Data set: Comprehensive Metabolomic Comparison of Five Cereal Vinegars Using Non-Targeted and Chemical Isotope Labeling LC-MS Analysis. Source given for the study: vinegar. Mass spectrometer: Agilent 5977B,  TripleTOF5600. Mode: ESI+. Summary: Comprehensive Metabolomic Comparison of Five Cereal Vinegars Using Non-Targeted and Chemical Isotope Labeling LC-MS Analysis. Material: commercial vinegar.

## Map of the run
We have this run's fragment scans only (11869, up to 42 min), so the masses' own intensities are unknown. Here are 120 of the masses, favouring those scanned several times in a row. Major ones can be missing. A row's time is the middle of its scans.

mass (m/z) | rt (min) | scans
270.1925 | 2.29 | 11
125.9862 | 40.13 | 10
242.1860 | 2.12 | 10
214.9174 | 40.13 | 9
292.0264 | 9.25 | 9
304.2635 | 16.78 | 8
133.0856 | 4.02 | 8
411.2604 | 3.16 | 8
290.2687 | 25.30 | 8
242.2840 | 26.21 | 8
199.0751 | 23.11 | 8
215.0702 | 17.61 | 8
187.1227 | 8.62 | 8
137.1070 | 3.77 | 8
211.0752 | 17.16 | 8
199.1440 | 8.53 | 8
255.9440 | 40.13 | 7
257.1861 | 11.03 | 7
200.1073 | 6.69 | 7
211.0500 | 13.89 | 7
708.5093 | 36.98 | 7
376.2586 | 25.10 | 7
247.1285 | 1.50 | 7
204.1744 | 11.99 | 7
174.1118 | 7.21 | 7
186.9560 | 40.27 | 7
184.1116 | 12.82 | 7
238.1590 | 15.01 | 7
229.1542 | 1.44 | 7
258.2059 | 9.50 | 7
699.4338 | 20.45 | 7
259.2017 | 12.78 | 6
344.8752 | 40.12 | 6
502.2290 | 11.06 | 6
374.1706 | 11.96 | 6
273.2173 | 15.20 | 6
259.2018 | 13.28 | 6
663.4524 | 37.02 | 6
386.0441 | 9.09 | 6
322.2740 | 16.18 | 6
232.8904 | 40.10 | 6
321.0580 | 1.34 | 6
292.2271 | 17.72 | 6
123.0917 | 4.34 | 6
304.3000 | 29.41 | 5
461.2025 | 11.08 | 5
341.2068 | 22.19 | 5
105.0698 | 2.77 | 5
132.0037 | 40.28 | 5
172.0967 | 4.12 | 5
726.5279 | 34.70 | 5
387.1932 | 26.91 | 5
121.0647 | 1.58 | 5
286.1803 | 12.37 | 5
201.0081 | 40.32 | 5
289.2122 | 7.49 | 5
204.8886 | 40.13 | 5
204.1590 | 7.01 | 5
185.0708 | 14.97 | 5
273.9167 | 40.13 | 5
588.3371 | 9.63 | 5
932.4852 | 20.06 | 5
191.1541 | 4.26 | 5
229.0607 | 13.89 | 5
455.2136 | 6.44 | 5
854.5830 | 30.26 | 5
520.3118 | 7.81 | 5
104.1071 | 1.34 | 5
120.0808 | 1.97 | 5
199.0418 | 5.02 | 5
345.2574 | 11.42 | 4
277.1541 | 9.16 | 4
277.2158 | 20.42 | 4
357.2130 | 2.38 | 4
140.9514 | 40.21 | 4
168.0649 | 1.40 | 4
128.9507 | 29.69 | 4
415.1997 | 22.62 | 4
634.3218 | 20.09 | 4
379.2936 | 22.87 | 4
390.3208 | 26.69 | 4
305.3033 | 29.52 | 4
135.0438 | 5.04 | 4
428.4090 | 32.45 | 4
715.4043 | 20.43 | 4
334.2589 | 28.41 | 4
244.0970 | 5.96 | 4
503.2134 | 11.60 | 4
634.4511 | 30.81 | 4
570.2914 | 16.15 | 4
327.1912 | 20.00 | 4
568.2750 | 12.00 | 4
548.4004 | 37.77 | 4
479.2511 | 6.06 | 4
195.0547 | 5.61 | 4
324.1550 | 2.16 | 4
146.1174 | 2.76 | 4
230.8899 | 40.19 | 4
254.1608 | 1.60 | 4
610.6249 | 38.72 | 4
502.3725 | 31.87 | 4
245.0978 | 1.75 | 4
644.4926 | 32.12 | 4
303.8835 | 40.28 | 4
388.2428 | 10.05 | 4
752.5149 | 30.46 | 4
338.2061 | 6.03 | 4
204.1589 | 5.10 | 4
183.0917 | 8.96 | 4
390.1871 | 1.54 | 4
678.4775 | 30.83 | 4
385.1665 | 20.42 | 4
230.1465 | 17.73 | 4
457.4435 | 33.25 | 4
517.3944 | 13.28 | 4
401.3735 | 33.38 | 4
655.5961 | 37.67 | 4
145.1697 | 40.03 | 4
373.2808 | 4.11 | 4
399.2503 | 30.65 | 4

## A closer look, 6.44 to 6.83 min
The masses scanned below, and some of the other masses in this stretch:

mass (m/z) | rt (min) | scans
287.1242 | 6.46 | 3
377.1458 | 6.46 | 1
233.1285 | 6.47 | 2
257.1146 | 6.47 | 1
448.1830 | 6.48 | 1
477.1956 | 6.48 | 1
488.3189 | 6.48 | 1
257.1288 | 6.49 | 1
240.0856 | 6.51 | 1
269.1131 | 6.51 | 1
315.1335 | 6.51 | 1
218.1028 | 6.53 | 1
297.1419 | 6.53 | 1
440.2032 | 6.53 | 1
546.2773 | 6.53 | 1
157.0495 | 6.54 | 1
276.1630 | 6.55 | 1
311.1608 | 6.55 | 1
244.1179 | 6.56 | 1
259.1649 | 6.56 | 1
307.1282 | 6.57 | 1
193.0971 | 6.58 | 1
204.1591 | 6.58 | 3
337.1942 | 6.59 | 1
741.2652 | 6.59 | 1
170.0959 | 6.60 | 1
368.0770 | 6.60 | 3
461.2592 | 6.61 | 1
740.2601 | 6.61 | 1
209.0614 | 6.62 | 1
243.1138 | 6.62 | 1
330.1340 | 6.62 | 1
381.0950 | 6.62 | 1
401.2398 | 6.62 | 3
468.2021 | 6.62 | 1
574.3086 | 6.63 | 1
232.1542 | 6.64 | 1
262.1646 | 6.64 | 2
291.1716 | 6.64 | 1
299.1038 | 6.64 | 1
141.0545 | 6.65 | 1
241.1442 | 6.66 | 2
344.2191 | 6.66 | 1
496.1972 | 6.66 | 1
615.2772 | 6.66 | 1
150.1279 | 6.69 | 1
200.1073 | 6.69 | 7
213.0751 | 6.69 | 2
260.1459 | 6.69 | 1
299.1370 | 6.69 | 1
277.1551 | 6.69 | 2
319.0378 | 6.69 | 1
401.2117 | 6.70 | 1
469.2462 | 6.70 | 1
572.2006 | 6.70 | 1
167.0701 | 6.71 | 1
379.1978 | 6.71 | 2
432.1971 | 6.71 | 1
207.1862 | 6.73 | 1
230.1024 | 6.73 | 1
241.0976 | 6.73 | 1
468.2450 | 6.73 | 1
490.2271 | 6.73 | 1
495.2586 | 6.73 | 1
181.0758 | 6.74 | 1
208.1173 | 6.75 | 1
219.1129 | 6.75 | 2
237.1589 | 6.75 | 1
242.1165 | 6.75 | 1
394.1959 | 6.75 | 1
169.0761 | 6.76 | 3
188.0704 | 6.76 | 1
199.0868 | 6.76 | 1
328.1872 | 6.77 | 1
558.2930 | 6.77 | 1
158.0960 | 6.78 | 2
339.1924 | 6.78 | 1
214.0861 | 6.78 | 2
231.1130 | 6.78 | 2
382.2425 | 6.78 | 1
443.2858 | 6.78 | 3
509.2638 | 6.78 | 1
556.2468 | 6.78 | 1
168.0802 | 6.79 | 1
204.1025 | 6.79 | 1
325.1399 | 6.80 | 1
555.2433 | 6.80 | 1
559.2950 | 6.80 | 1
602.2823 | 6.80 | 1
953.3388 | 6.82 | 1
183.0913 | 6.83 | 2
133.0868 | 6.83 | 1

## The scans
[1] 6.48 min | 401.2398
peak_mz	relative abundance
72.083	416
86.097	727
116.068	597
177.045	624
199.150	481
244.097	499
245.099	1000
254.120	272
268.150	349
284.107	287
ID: Low-mass fragments fit 86.097 C5H12N+. Formula: undetermined. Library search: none.

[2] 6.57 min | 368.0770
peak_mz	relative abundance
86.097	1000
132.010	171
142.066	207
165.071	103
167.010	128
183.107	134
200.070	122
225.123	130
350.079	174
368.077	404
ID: Low-mass fragments fit 142.066 C10H8N+, 86.097 C5H12N+. Formula: undetermined. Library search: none.

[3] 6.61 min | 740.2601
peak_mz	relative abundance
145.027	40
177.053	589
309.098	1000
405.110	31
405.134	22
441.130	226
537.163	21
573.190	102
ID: The ion is C30H46NO20+. Class: Cinnamic acids and derivatives.
Annotated peaks: 145.027 = C9H5O2+; 177.053 = C10H9O3+; 309.098 = C15H17O7+; 573.190 = C18H37O20+ loss of C12H9N

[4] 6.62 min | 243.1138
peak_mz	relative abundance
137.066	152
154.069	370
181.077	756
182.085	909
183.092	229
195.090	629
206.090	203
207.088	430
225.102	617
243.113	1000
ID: Losses from the precursor: C2H4O2 to 183.092. Formula: undetermined. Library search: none.

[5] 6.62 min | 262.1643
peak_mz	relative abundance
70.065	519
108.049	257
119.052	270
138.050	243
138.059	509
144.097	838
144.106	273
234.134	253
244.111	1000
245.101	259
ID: Losses from the precursor: C2H4 to 234.134. Low-mass fragments fit 70.065 C4H8N+. Formula: undetermined. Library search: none.

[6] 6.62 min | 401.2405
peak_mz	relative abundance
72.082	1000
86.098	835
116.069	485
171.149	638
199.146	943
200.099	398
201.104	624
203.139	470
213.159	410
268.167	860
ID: Low-mass fragments fit 72.082 C4H10N+. Formula: undetermined. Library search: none.

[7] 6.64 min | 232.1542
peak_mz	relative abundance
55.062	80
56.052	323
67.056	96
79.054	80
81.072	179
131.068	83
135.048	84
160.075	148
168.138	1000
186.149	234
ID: The ion is C11H22NO4+. Class: Carboxylic acids and derivatives.
Annotated peaks: 67.056 = C5H7+ loss of C6H15NO4; 79.054 = C6H7+; 168.138 = C10H18NO+ loss of CH2O2 + H2O; 186.149 = C10H20NO2+ loss of CH2O2

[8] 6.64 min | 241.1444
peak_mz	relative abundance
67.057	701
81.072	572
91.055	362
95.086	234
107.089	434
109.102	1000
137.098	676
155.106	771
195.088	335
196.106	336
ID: Ion formula probably C13H21O4+. The call may need more than this one scan. Some main peaks are unassigned, so the spectrum may be mixed.

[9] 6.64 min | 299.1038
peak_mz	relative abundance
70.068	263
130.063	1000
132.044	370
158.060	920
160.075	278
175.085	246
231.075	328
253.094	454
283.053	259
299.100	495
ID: The ion is C16H15N2O4+.
Annotated peaks: 132.044 = C8H6NO+ loss of C8H9NO3; 158.060 = C10H8NO+ loss of C6H7NO3; 160.075 = C10H10NO+ loss of C6H5NO3; 231.075 = C12H11N2O3+ loss of C4H4O; 299.100 = C16H15N2O4+ precursor

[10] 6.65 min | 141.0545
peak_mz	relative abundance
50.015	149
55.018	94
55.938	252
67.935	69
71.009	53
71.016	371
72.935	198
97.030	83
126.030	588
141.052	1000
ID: Low-mass fragments fit 97.030 C5H5O2+, 55.018 C3H3O+. Formula: undetermined. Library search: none.

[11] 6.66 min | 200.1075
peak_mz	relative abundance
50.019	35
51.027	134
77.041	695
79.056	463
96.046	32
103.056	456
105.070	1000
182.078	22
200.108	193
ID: Low-mass fragments fit 105.070 C8H9+, 103.056 C8H7+. Formula: undetermined. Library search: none.

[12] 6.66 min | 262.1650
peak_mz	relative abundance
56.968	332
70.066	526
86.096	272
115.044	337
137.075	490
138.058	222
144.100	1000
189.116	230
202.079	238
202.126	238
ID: Ion formula probably C12H24NO5+. The call may need more than this one scan. Some main peaks are unassigned, so the spectrum may be mixed.

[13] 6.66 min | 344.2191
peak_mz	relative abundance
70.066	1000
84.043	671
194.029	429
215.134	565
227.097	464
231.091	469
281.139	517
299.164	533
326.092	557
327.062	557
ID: Losses from the precursor: C2H7N to 299.164. Low-mass fragments fit 70.066 C4H8N+. Formula: undetermined. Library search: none.

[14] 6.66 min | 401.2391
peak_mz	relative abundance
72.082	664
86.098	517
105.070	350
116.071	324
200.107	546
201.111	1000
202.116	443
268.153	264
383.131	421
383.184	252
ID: The ion is C18H33N4O6+. This ion alone may not settle the call.
Annotated peaks: 86.098 = C5H12N+; 105.070 = C8H9+; 116.071 = C5H10NO2+; 200.107 = C13H14NO+; 201.111 = C10H17O4+

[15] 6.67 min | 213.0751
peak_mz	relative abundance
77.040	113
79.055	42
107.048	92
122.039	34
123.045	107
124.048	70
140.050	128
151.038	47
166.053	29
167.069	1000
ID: Ion formula probably C10H13O5+. This ion alone may not settle the call.

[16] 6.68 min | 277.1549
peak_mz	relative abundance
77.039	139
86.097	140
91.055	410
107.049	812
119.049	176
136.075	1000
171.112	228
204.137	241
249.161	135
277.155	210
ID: Level 2: Cyclo(Tyr-Leu) | C15H20N2O3 | [M+H]+ | O=C1NC(Cc2ccc(O)cc2)C(=O)NC1CC(C)C Isomers are not excluded. (Organic acids and derivatives > Carboxylic acids and derivatives).
Annotated peaks: 86.097 = C5H12N+ loss of C10H9NO3; 91.055 = C7H7+ loss of C8H14N2O3; 107.049 = C7H7O+ loss of C8H14N2O2; 119.049 = C8H7O+ loss of C7H14N2O2; 136.075 = C8H10NO+ loss of C7H11NO2; 171.112 = C8H15N2O2+ loss of C7H6O; 249.161 = C14H21N2O2+ loss of CO; 277.155 = C15H21N2O3+ precursor

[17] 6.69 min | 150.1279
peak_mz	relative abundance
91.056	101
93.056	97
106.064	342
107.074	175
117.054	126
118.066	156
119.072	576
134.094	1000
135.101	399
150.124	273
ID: The ion is C10H16N+. Some main peaks are unassigned, so the spectrum may be mixed.

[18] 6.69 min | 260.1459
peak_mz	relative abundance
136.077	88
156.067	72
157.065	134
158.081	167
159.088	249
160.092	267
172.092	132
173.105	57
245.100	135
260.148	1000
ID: Ion formula probably C15H19N2O2+. The selected precursor is its M+1 isotope peak.

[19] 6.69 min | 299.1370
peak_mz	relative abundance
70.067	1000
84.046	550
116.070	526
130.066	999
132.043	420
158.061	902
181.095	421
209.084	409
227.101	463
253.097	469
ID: Appears at about the same time as scan 16, and together they fit one molecule, C15H20N2O3, as [M+H]+ there and [M+Na]+ here. So this ion is probably C15H20N2NaO3+.
Annotated peaks: 116.070 = C5H10NO2+ loss of C10H10NNaO; 130.066 = C9H8N+ loss of C6H12NNaO3; 132.043 = C8H6NO+ loss of C7H14NNaO2; 158.061 = C10H8NO+ loss of C5H12NNaO2; 181.095 = C7H14N2NaO2+ loss of C8H6O; 253.097 = C13H14N2NaO2+ loss of C2H6O

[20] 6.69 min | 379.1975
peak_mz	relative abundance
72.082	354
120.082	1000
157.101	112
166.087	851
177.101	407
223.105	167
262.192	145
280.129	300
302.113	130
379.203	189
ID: Ion C18H27N4O5+, likely [M+H]+ of C18H26N4O5; structure open. Class: Polypeptides.
Annotated peaks: 120.082 = C8H10N+; 157.101 = C12H13+; 166.087 = C9H12NO2+; 177.101 = C10H13N2O+; 223.105 = C6H15N4O5+ loss of C12H12; 262.192 = C15H24N3O+ loss of C3H3NO4; 280.129 = C13H18N3O4+ loss of C5H9NO; 302.113 = C15H16N3O4+
Structure candidates for C18H26N4O5 [M+H]+, most likely first: CC(C)C(N)C(=O)NCC(=O)NCC(=O)NC(Cc1ccccc1)C(=O)O (in silico) 0.19; none of these 0.81

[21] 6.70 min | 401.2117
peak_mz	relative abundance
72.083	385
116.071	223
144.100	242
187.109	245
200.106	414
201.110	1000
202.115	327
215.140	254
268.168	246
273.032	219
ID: Possibly a dimer of the ion at 201.110. Low-mass fragments fit 116.071 C5H10NO2+. Formula: undetermined. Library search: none.

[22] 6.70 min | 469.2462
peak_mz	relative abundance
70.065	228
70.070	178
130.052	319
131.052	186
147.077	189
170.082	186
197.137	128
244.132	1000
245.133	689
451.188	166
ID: Ion C21H34N5O7+, likely [M+H]+ of C21H33N5O7; structure open. The selected precursor is its M+1 isotope peak.

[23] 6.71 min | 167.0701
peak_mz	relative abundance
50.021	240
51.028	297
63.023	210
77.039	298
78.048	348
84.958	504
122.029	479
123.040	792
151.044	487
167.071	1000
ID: Ion C9H11O3+, likely [M+H]+ of C9H10O3; structure open. Some main peaks are unassigned, so the spectrum may be mixed.

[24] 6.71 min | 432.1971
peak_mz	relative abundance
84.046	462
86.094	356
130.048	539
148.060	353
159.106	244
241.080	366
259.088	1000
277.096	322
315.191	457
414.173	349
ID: Formula: undetermined. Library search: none.

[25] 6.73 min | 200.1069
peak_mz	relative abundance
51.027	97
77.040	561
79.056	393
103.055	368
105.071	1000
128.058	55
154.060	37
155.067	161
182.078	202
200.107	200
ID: Low-mass fragments fit 105.071 C8H9+, 103.055 C8H7+. Formula: undetermined. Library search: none.

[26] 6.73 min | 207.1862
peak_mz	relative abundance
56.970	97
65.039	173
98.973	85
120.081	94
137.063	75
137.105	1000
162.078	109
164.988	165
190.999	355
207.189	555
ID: Low-mass fragments fit 120.081 C8H10N+, 65.039 C5H5+. Formula: undetermined. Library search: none.

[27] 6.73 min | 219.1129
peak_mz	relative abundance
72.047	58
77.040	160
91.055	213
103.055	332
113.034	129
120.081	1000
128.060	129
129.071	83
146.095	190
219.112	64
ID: Ion C12H15N2O2+, likely [M+H]+ of C12H14N2O2; structure open. Class: Carboxylic acids and derivatives.
Annotated peaks: 91.055 = C7H7+ loss of C5H8N2O2; 103.055 = C8H7+ loss of C4H8N2O2; 113.034 = C4H5N2O2+ loss of C8H10; 120.081 = C8H10N+ loss of C4H5NO2; 129.071 = C10H9+ loss of C2H6N2O2; 146.095 = C10H12N+ loss of C2H3NO2; 219.112 = C12H15N2O2+ precursor
Structure candidates for C12H14N2O2 [M+H]+, most likely first: Cyclo(L-Phe-Ala), CC1NC(=O)C(Cc2ccccc2)NC1=O 0.42; none of these 0.58

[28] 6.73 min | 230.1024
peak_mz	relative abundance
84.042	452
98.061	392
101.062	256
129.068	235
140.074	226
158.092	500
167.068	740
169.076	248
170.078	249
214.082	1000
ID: Ion formula probably C10H16NO5+. A better scan would help confirm this.

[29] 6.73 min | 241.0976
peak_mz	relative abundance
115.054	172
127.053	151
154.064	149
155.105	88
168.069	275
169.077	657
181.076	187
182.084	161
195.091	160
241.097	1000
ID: Ion C14H13N2O2+, likely [M+H]+ of C14H12N2O2; structure open.
Annotated peaks: 115.054 = C9H7+ loss of C5H6N2O2; 127.053 = C10H7+ loss of C4H6N2O2; 154.064 = C11H8N+ loss of C3H5NO2; 169.077 = C11H9N2+ loss of C3H4O2; 181.076 = C12H9N2+ loss of C2H4O2; 195.091 = C13H11N2+ loss of CH2O2; 241.097 = C14H13N2O2+ precursor

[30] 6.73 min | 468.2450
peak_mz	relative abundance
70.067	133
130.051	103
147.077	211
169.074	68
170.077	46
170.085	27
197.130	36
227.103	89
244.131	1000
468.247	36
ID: The ion is C21H34N5O7+. Class: Polypeptides.
Annotated peaks: 130.051 = C5H8NO3+; 147.077 = C5H11N2O3+; 170.077 = C3H12N3O5+; 227.103 = C10H15N2O4+; 468.247 = C21H34N5O7+ precursor

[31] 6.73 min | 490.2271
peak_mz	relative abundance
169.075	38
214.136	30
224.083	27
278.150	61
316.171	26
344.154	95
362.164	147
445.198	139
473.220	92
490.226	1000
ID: Ion C21H33N5NaO7+, likely [M+Na]+ of C21H33N5O7; structure open. Class: Polypeptides. This ion alone may not settle the call.
Annotated peaks: 169.075 = C9H10N2Na+; 224.083 = C13H10N3O+; 344.154 = C11H23N5NaO6+ loss of C10H10O; 490.226 = C21H33N5NaO7+ precursor

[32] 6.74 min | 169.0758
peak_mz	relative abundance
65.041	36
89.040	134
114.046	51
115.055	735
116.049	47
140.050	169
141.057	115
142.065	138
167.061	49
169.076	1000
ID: The ion is C11H9N2+. Class: Indoles and derivatives.
Annotated peaks: 89.040 = C7H5+ loss of C4H4N2; 115.055 = C9H7+ loss of C2H2N2; 116.049 = C8H6N+ loss of C3H3N; 140.050 = C10H6N+ loss of CH3N; 142.065 = C10H8N+ loss of HCN; 169.076 = C11H9N2+ precursor

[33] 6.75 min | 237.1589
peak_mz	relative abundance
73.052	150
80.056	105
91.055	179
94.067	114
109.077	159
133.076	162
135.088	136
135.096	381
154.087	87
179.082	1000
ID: Low-mass fragments fit 154.087 C8H12NO2+, 109.077 C6H9N2+, 91.055 C7H7+. Formula: undetermined. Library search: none.

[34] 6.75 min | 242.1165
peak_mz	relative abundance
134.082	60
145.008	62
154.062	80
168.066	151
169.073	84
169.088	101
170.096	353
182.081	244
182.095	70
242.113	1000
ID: Losses from the precursor: C2H4O2 to 182.095. Low-mass fragments fit 134.082 C5H12NO3+. Formula: undetermined. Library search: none.

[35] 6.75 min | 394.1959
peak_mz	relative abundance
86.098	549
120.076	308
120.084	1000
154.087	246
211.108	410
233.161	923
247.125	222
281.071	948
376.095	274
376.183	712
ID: Ion formula probably C19H28N3O6+.

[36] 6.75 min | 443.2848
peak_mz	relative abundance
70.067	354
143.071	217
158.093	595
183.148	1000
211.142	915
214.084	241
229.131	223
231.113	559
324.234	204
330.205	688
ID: Ion C21H39N4O6+, likely [M+H]+ of C21H38N4O6; structure open. Class: Polypeptides. A better scan would help confirm this.
Annotated peaks: 143.071 = C7H11O3+; 158.093 = C6H12N3O2+; 183.148 = C10H19N2O+; 211.142 = C6H19N4O4+; 231.113 = C13H15N2O2+

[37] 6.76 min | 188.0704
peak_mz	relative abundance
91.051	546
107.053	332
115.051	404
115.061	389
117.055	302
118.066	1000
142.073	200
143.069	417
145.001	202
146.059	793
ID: The ion is C11H10NO2+. Some main peaks are unassigned, so the spectrum may be mixed.

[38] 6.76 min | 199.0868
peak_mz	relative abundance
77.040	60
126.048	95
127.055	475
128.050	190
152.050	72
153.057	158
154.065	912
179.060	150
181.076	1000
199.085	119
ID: Ion C12H11N2O+, likely [M+H]+ of C12H10N2O; structure open.
Annotated peaks: 127.055 = C10H7+ loss of C2H4N2O; 128.050 = C9H6N+ loss of C3H5NO; 152.050 = C11H6N+ loss of CH5NO; 154.065 = C11H8N+ loss of CH3NO; 181.076 = C12H9N2+ loss of H2O; 199.085 = C12H11N2O+ precursor
Structure candidates for C12H10N2O [M+H]+, most likely first: OCc1nccc2c1[nH]c1ccccc12 0.19; 9H-pyrido[3,4-b]indol-3-ylmethanol, OCc1cc2c(cn1)[nH]c1ccccc12 0.12; none of these 0.69

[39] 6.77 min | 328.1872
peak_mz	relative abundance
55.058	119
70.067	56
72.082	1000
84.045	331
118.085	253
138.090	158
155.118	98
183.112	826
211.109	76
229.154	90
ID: Ion C15H26N3O5+, likely [M+H]+ of C15H25N3O5; structure open.
Annotated peaks: 72.082 = C4H10N+; 84.045 = C4H6NO+; 118.085 = C5H12NO2+; 138.090 = C8H12NO+ loss of C7H14N2O4; 155.118 = C8H15N2O+ loss of C7H11NO4; 183.112 = C9H15N2O2+ loss of C6H11NO3; 211.109 = C10H15N2O3+ loss of C5H11NO2; 229.154 = C11H21N2O3+ loss of C4H5NO2
Structure candidates, most likely first: CC(C)C(NC(=O)C(NC(=O)C1CCC(=O)N1)C(C)C)C(=O)O as [M+H]+ (in silico) 0.19; Glu-Val-Val, CC(C)C(NC(=O)C(NC(=O)C(N)CCC(=O)O)C(C)C)C(=O)O as [M+H-H2O]+ 0.11; none of these 0.70

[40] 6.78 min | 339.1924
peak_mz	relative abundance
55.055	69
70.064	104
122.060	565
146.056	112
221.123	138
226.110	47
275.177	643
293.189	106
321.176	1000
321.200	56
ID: Losses from the precursor: CH2O2 to 293.189, CH2O2 + H2O to 275.177. Low-mass fragments fit 70.064 C4H8N+, 55.055 C4H7+. Formula: undetermined. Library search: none.

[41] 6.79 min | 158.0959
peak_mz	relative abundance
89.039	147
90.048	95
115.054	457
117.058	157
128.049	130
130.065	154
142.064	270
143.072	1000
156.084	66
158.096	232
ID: The ion is C11H12N+. Possibly formed in the source.
Annotated peaks: 89.039 = C7H5+ loss of C4H7N; 115.054 = C9H7+ loss of C2H5N; 128.049 = C9H6N+ loss of C2H6; 130.065 = C9H8N+ loss of C2H4; 142.064 = C10H8N+ loss of CH4; 158.096 = C11H12N+ precursor

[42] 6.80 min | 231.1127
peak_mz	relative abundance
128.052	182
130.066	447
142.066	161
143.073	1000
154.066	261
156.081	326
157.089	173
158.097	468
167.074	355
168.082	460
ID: Neutral formula C13H14N2O2 ([M+H]+); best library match Tetrahydroharman-3-carboxylic acid, SMILES CC1NC(C(=O)O)Cc2c1[nH]c1ccccc21. Class: Alkaloids and derivatives > Harmala alkaloids.
Annotated peaks: 130.066 = C9H8N+ indolylmethyl (quinolinium); 142.066 = C10H8N+ loss of C3H7NO2; 154.066 = C11H8N+ loss of C2H7NO2; 156.081 = C11H10N+ loss of C2H5NO2; 158.097 = C11H12N+ loss of C2H3NO2; 168.082 = C12H10N+ loss of CH5NO2

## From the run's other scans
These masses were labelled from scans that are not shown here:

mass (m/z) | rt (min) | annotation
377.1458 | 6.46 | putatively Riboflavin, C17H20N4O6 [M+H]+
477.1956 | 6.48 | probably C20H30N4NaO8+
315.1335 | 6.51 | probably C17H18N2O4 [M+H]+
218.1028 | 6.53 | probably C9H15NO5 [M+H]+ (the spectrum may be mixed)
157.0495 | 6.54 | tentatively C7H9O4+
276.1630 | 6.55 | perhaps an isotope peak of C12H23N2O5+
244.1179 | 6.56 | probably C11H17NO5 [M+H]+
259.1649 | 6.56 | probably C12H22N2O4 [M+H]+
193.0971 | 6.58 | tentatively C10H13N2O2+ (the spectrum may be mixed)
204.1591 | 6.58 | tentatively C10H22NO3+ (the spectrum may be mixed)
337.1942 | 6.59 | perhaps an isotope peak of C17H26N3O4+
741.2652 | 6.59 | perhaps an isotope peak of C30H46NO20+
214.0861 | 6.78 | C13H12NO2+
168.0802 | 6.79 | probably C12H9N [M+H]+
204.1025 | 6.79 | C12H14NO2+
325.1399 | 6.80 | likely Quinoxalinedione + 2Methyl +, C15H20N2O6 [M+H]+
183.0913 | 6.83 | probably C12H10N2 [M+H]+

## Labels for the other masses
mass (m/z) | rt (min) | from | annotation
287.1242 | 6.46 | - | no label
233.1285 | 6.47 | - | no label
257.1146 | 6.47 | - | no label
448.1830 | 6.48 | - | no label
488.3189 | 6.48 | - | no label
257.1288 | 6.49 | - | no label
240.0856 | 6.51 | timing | probably [M+Na]+ of the molecule that gives 218.1028 (C9H15NO5)
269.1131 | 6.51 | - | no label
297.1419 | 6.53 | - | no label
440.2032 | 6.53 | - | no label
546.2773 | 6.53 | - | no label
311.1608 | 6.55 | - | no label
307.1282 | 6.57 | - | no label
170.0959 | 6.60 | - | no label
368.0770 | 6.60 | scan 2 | no label
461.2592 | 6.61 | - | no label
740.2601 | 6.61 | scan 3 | C30H46NO20+
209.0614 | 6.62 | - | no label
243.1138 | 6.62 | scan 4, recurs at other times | no label (perhaps background, or a peak's tail)
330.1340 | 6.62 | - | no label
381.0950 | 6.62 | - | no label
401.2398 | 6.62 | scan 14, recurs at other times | probably C18H33N4O6+ (perhaps background, or a peak's tail)
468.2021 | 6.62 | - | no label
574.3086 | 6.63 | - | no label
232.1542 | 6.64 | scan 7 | C11H22NO4+
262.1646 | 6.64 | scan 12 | tentatively C12H24NO5+ (the spectrum may be mixed)
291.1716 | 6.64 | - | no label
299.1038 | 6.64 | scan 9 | C16H15N2O4+
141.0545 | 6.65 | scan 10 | no label
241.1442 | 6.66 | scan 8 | tentatively C13H21O4+ (the spectrum may be mixed)
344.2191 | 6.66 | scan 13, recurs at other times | no label (perhaps background, or a peak's tail)
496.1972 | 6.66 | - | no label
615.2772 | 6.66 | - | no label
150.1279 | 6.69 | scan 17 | probably C10H16N+ (the spectrum may be mixed)
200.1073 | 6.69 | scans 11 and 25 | no label
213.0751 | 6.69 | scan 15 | tentatively C10H13O5+
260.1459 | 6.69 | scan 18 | perhaps an isotope peak of C15H19N2O2+
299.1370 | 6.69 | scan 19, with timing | probably [M+Na]+ of the molecule that gives 277.1551 (putatively Cyclo(Tyr-Leu) or an isomer)
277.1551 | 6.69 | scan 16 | putatively Cyclo(Tyr-Leu) or an isomer, C15H20N2O3 [M+H]+
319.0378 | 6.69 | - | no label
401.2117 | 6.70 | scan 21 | no label
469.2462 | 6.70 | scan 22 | perhaps an isotope peak of C21H34N5O7+
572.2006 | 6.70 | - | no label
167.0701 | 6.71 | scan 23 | probably C9H10O3 [M+H]+ (the spectrum may be mixed)
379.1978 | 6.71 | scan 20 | probably C18H26N4O5 [M+H]+
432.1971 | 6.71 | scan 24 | no label
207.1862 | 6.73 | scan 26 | no label
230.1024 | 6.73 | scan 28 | tentatively C10H16NO5+
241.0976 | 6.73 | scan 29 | probably C14H12N2O2 [M+H]+
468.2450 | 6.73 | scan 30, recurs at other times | C21H34N5O7+ (perhaps background, or a peak's tail)
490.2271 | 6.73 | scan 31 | probably C21H33N5O7 [M+Na]+
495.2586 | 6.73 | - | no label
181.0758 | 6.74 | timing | probably [M+H-H2O]+ of the molecule that gives 199.0868 (C12H10N2O)
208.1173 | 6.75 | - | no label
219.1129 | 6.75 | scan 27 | probably C12H14N2O2 [M+H]+
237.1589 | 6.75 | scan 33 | no label
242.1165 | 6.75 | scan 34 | no label
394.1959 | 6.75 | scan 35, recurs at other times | tentatively C19H28N3O6+ (perhaps background, or a peak's tail)
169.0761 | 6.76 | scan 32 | C11H9N2+
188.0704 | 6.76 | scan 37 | probably C11H10NO2+ (the spectrum may be mixed)
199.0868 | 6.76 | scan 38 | probably C12H10N2O [M+H]+
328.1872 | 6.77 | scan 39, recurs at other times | probably C15H25N3O5 [M+H]+ (perhaps background, or a peak's tail)
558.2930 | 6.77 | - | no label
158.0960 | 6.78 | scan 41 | C11H12N+
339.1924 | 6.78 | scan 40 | no label
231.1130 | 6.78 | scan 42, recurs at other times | putatively Tetrahydroharman-3-carboxylic acid, C13H14N2O2 [M+H]+ (perhaps background, or a peak's tail)
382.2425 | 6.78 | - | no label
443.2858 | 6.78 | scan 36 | probably C21H38N4O6 [M+H]+
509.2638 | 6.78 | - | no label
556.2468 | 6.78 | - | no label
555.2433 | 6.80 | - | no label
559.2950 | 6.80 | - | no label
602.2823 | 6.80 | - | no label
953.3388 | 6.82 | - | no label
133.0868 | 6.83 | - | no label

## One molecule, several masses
- At 6.53 min, 2 masses probably come from one molecule, C9H15NO5: 218.1028 [M+H]+ and 240.0856 [M+Na]+.
- At 6.69 min, 2 masses probably come from one molecule, putatively Cyclo(Tyr-Leu) or an isomer (C15H20N2O3): 277.1551 [M+H]+ and 299.1370 [M+Na]+.
- At 6.76 min, 2 masses probably come from one molecule, C12H10N2O: 199.0868 [M+H]+ and 181.0758 [M+H-H2O]+.